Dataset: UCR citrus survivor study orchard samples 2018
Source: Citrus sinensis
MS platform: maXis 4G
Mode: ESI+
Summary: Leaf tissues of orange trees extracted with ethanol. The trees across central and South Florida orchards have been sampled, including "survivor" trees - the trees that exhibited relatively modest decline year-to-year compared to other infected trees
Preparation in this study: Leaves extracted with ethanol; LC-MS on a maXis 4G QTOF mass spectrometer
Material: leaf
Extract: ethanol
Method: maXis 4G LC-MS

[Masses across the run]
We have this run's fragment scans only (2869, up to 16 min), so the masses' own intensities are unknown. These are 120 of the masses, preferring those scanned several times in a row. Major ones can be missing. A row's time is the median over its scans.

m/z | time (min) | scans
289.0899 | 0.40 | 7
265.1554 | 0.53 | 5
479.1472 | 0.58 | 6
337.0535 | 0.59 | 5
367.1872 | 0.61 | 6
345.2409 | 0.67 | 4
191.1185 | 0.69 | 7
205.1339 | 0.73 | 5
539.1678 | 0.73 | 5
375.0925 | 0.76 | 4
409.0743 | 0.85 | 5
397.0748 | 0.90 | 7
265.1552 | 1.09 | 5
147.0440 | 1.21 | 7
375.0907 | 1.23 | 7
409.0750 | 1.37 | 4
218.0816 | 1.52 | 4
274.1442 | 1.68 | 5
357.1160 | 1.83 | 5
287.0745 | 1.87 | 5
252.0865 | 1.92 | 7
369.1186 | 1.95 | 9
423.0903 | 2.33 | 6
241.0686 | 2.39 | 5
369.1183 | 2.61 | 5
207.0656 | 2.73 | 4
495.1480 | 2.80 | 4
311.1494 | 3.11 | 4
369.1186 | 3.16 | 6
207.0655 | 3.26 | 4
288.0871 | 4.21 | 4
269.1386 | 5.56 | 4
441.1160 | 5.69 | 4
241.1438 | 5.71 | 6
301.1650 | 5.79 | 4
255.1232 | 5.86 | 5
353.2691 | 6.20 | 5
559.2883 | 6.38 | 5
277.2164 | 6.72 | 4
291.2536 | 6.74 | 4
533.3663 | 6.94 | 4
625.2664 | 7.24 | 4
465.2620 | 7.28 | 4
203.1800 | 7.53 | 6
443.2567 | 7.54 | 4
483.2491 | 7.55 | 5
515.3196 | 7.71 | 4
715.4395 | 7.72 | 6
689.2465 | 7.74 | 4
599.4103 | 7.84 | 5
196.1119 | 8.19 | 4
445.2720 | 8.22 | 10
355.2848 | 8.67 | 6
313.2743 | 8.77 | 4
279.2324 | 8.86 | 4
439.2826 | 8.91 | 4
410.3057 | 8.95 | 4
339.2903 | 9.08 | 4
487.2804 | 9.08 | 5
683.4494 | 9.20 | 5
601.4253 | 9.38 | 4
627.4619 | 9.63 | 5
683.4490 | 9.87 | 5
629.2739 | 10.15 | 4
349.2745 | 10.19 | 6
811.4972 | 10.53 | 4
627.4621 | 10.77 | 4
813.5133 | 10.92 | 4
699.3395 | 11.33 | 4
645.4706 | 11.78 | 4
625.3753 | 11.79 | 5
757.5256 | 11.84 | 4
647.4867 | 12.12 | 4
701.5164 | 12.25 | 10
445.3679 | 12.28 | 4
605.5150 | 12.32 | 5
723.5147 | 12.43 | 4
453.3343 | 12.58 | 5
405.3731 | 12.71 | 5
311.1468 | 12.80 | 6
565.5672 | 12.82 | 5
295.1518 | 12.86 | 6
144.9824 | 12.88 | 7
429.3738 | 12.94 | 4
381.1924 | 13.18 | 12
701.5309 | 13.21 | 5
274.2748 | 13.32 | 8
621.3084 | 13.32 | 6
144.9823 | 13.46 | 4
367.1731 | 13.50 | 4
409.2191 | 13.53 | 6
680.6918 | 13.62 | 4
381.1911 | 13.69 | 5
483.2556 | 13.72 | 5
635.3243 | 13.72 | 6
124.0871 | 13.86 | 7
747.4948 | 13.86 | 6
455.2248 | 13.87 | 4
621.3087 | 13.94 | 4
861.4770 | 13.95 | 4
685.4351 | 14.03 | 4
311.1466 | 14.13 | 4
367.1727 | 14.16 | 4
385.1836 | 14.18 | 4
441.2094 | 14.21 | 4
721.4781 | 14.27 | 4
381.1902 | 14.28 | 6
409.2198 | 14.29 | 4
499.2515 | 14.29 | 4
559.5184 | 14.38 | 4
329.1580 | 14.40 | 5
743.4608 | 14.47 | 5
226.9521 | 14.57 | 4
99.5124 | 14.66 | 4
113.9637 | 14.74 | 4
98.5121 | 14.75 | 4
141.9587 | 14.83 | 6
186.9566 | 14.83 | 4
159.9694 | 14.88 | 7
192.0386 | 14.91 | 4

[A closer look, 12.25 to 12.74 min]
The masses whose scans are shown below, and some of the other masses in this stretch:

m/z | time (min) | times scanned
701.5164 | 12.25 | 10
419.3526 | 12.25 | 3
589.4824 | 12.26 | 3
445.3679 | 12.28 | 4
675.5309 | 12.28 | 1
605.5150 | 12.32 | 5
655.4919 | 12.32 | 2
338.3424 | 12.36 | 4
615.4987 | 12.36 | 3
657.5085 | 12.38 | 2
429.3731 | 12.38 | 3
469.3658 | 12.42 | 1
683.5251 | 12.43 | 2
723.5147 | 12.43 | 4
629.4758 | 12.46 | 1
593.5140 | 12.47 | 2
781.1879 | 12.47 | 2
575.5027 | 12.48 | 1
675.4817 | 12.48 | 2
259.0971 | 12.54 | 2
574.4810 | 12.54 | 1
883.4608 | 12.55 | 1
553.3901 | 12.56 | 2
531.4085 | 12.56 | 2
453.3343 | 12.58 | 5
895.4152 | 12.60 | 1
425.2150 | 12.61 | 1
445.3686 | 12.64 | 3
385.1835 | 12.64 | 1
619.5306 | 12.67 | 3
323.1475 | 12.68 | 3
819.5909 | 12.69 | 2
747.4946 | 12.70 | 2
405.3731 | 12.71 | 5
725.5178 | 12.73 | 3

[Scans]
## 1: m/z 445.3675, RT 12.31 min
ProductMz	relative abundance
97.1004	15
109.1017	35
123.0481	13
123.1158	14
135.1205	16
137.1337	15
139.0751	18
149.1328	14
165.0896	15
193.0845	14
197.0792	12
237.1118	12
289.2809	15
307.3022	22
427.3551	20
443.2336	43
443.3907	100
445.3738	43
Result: Best ion formula, uncertain: C29H49O3+. A better scan would help confirm this.

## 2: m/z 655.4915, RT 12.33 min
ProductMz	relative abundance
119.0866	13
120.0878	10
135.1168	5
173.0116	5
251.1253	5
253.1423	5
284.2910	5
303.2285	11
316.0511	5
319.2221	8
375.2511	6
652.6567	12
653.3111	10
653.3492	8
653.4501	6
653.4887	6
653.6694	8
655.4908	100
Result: Best ion formula, uncertain: C39H68NaO6+. The call may need more than this one scan.

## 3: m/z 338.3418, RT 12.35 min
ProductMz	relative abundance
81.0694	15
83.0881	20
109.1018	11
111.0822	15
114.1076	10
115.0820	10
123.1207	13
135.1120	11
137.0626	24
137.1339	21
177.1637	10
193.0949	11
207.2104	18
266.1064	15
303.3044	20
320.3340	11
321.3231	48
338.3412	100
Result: Best ion formula, uncertain: C22H44NO+.

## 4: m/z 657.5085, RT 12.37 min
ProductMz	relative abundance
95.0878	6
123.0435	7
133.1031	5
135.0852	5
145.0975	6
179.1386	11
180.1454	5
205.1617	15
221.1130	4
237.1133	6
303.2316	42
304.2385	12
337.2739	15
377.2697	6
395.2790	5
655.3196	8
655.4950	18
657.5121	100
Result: By mass alone: 145.0975 C6H13N2O2+.

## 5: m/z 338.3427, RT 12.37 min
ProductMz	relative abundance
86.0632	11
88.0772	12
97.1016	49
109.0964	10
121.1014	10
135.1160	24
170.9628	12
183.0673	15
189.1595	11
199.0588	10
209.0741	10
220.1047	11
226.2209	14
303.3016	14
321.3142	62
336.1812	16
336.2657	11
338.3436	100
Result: A weak lead: FA 22:1 amide, C22H43NO, [M+H]+.

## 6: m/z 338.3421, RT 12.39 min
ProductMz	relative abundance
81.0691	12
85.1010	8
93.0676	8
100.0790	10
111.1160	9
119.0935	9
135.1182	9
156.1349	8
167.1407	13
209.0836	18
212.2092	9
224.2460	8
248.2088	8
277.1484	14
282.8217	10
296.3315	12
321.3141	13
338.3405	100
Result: Best ion formula, uncertain: C22H44NO+.

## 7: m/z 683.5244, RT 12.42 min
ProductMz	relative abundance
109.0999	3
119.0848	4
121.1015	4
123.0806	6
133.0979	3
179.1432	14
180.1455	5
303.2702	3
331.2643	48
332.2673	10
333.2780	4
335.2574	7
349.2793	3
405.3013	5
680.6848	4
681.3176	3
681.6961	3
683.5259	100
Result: Best ion formula, uncertain: C43H71O6+. A better scan would help confirm this. (p = 0.81).
Peaks:
  119.0848 C9H11+
  121.1015 C9H13+
  123.0806 C8H11O+
  179.1432 C12H19O+
  331.2643 C22H35O2+
  333.2780 C22H37O2+
  335.2574 C21H35O3+
  405.3013 C25H41O4+
  683.5259 C43H71O6+ precursor

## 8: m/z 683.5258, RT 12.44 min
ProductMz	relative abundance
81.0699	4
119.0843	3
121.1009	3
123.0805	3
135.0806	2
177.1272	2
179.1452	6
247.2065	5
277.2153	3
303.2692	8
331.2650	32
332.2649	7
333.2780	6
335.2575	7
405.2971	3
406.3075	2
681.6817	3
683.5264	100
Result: Best ion formula, uncertain: C43H71O6+. A better scan would help confirm this.

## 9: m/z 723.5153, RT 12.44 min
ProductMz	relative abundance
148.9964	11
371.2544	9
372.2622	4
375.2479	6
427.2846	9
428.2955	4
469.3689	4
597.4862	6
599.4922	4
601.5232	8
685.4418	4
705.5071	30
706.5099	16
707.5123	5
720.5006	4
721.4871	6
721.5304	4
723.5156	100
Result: No annotation.

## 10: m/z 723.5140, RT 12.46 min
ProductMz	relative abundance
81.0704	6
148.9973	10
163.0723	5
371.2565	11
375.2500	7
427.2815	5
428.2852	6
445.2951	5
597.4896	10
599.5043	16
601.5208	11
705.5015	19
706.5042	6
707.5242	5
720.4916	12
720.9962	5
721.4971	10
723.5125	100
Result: Mass differences fit H2O to 705.5015. By mass alone: 81.0704 C6H9+.

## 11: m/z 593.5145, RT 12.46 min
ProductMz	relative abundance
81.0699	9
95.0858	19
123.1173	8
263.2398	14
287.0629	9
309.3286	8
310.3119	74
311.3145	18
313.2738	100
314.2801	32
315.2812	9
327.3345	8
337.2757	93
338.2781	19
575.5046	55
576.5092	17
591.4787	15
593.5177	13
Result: The ion is C37H69O5+. A better scan would help confirm this.

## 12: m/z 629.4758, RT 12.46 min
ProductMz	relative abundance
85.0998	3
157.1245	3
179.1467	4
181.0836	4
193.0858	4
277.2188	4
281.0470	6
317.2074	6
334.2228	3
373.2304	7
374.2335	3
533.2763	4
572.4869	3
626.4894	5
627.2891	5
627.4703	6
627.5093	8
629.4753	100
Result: Best ion formula, uncertain: C37H66NaO6+. A better scan would help confirm this.

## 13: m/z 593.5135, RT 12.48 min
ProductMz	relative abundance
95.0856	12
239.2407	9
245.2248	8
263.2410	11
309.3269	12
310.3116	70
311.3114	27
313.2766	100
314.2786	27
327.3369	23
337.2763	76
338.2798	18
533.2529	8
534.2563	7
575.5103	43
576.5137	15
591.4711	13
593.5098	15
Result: The ion is C37H69O5+. A better scan would help confirm this.

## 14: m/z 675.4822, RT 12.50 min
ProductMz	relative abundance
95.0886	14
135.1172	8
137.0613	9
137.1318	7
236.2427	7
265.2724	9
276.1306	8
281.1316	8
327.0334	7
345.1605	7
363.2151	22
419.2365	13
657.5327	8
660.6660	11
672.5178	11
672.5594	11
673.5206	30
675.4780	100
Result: Best ion formula, uncertain: C38H68NaO8+.

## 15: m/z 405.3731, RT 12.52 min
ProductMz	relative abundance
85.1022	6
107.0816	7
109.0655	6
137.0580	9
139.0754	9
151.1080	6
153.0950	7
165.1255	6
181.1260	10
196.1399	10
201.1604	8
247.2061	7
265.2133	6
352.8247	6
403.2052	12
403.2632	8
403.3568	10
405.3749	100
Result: Best ion formula, uncertain: C27H49O2+. A better scan would help confirm this.

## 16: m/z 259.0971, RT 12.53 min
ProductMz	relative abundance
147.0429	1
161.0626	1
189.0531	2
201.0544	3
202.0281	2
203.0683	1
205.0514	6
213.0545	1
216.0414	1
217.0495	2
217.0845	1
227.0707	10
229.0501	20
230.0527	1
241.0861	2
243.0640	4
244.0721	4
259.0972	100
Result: Ion C15H15O4+, likely [M+H]+ of C15H14O4; structure open. (p = 0.89).
Candidates for C15H14O4 [M+H]+, with the chance of each:
  Xanthoxyletin, COc1c2c(cc3oc(=O)ccc13)OC(C)(C)C=C2, p=0.24
  5-Methoxyseselin, COc1cc2c(c3oc(=O)ccc13)C=CC(C)(C)O2, p=0.07
  none of these, p=0.69
Peaks:
  201.0544 C12H9O3+ (loss of C3H6O)
  213.0545 C13H9O3+ (loss of C2H6O)
  217.0495 C12H9O4+ (loss of C3H6)
  227.0707 C14H11O3+ (loss of CH4O)
  229.0501 C13H9O4+ (loss of C2H6)
  241.0861 C15H13O3+ (loss of H2O)
  259.0972 C15H15O4+ precursor

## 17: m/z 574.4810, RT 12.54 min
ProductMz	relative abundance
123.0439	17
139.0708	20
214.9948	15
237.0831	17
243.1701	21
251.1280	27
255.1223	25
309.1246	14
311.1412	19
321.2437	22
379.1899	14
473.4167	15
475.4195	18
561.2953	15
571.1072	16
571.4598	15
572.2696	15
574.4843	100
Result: Best ion formula, uncertain: C36H64NO4+. A better scan would help confirm this.

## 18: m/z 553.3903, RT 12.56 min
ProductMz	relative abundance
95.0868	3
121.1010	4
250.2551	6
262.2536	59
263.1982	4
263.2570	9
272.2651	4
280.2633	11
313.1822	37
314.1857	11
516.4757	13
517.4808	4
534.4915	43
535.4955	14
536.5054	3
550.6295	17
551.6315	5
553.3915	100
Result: The ion is C30H58NaO5S+. Another ion of the same compound would help confirm this. Much of the strong signal is not assigned to this ion.

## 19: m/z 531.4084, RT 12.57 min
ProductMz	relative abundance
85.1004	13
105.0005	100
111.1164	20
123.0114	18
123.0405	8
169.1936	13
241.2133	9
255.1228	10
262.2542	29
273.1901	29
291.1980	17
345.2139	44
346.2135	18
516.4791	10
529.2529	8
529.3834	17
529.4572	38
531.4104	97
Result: The ion is C30H59O5S+. A better scan would help confirm this.

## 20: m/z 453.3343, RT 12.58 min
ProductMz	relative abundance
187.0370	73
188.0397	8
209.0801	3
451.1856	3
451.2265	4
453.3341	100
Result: Ranked ion formulas (unconfirmed): C23H50O6P+ 0.17.

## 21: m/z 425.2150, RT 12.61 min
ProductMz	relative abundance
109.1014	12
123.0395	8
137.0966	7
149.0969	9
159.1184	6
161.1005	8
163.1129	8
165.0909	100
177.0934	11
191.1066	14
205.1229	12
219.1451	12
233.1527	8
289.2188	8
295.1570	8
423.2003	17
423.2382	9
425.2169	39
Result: By mass alone: 137.0966 C9H13O+, 109.1014 C8H13+.

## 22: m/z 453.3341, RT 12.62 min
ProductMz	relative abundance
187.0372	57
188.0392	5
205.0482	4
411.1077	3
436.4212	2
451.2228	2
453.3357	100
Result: Ranked ion formulas (unconfirmed): C23H50O6P+ 0.36.

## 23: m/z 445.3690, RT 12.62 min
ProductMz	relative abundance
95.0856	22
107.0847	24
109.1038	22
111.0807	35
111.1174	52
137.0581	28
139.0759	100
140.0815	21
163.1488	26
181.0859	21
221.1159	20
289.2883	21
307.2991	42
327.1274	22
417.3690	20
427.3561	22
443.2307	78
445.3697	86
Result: Best ion formula, uncertain: C29H49O3+.

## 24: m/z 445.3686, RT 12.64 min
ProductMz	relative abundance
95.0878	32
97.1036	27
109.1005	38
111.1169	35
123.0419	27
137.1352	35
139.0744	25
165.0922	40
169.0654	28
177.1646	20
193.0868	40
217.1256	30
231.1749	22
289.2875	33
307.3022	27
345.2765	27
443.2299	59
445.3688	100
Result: Best ion formula, uncertain: C29H49O3+.

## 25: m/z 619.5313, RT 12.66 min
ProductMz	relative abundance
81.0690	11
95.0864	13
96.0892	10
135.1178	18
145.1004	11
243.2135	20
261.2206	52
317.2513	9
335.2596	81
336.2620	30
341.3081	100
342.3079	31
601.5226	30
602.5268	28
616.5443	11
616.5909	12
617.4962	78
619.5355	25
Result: Best ion formula, uncertain: C39H71O5+. A better scan would help confirm this.

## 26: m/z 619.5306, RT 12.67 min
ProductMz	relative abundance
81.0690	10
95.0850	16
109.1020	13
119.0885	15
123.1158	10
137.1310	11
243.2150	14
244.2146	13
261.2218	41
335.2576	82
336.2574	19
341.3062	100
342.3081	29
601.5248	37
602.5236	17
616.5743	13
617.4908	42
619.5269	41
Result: Best ion formula, uncertain: C39H71O5+.
Peaks:
  81.0690 C6H9+
  95.0850 C7H11+
  109.1020 C8H13+
  261.2218 C18H29O+
  335.2576 C21H35O3+
  341.3062 C21H41O3+
  619.5269 C39H71O5+ precursor

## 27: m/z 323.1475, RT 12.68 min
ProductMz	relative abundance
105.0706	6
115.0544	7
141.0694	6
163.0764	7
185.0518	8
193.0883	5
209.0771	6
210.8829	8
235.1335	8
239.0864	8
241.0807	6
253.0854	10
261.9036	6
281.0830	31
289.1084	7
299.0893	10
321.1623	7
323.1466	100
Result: Best ion formula, uncertain: C15H24NaO6+. The call may need more than this one scan.

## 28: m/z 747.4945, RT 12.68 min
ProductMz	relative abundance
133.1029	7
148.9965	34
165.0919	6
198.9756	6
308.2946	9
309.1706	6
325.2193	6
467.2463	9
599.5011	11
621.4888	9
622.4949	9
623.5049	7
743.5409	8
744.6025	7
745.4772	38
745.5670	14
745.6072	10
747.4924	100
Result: Best ion formula, uncertain: C41H73NaO8P+. A better scan would help confirm this.

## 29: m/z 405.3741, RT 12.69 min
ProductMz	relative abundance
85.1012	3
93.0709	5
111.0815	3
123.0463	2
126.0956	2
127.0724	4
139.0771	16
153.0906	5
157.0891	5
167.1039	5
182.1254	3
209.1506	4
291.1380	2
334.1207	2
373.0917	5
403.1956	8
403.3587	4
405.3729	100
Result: Best ion formula, uncertain: C27H49O2+. A better scan would help confirm this.

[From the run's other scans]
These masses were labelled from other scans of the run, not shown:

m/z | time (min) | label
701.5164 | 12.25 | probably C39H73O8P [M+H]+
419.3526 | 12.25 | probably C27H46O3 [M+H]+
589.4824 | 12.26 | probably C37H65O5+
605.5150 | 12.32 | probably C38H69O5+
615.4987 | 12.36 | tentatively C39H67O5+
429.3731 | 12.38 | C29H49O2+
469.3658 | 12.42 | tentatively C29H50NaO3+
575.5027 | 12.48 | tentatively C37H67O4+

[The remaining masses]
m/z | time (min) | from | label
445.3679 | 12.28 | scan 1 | tentatively C29H49O3+
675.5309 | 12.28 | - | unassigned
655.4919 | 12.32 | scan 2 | tentatively C39H68NaO6+
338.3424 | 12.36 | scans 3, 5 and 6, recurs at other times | tentatively FA 22:1 amide, C22H43NO [M+H]+, usually a lab contaminant (perhaps background, or a peak's tail)
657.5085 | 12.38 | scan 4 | unassigned
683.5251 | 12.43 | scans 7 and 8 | tentatively C43H71O6+
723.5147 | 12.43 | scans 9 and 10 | unassigned
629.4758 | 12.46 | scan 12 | tentatively C37H66NaO6+
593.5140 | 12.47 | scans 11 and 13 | probably C37H69O5+
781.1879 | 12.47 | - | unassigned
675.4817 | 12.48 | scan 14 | tentatively C38H68NaO8+
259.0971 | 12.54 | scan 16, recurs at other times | probably C15H14O4 [M+H]+ (perhaps background, or a peak's tail)
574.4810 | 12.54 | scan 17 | tentatively C36H64NO4+
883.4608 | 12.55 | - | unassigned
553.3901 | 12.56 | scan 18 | probably C30H58NaO5S+ (the spectrum may be mixed)
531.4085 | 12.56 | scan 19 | probably C30H59O5S+
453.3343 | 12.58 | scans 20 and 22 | unassigned
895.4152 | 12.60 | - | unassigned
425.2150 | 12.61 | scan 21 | unassigned
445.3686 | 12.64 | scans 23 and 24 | tentatively C29H49O3+
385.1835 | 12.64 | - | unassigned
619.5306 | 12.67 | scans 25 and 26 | tentatively C39H71O5+
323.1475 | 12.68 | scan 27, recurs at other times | tentatively C15H24NaO6+ (perhaps background, or a peak's tail)
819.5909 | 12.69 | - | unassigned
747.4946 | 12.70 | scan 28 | tentatively C41H73NaO8P+
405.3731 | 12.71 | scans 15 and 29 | tentatively C27H49O2+
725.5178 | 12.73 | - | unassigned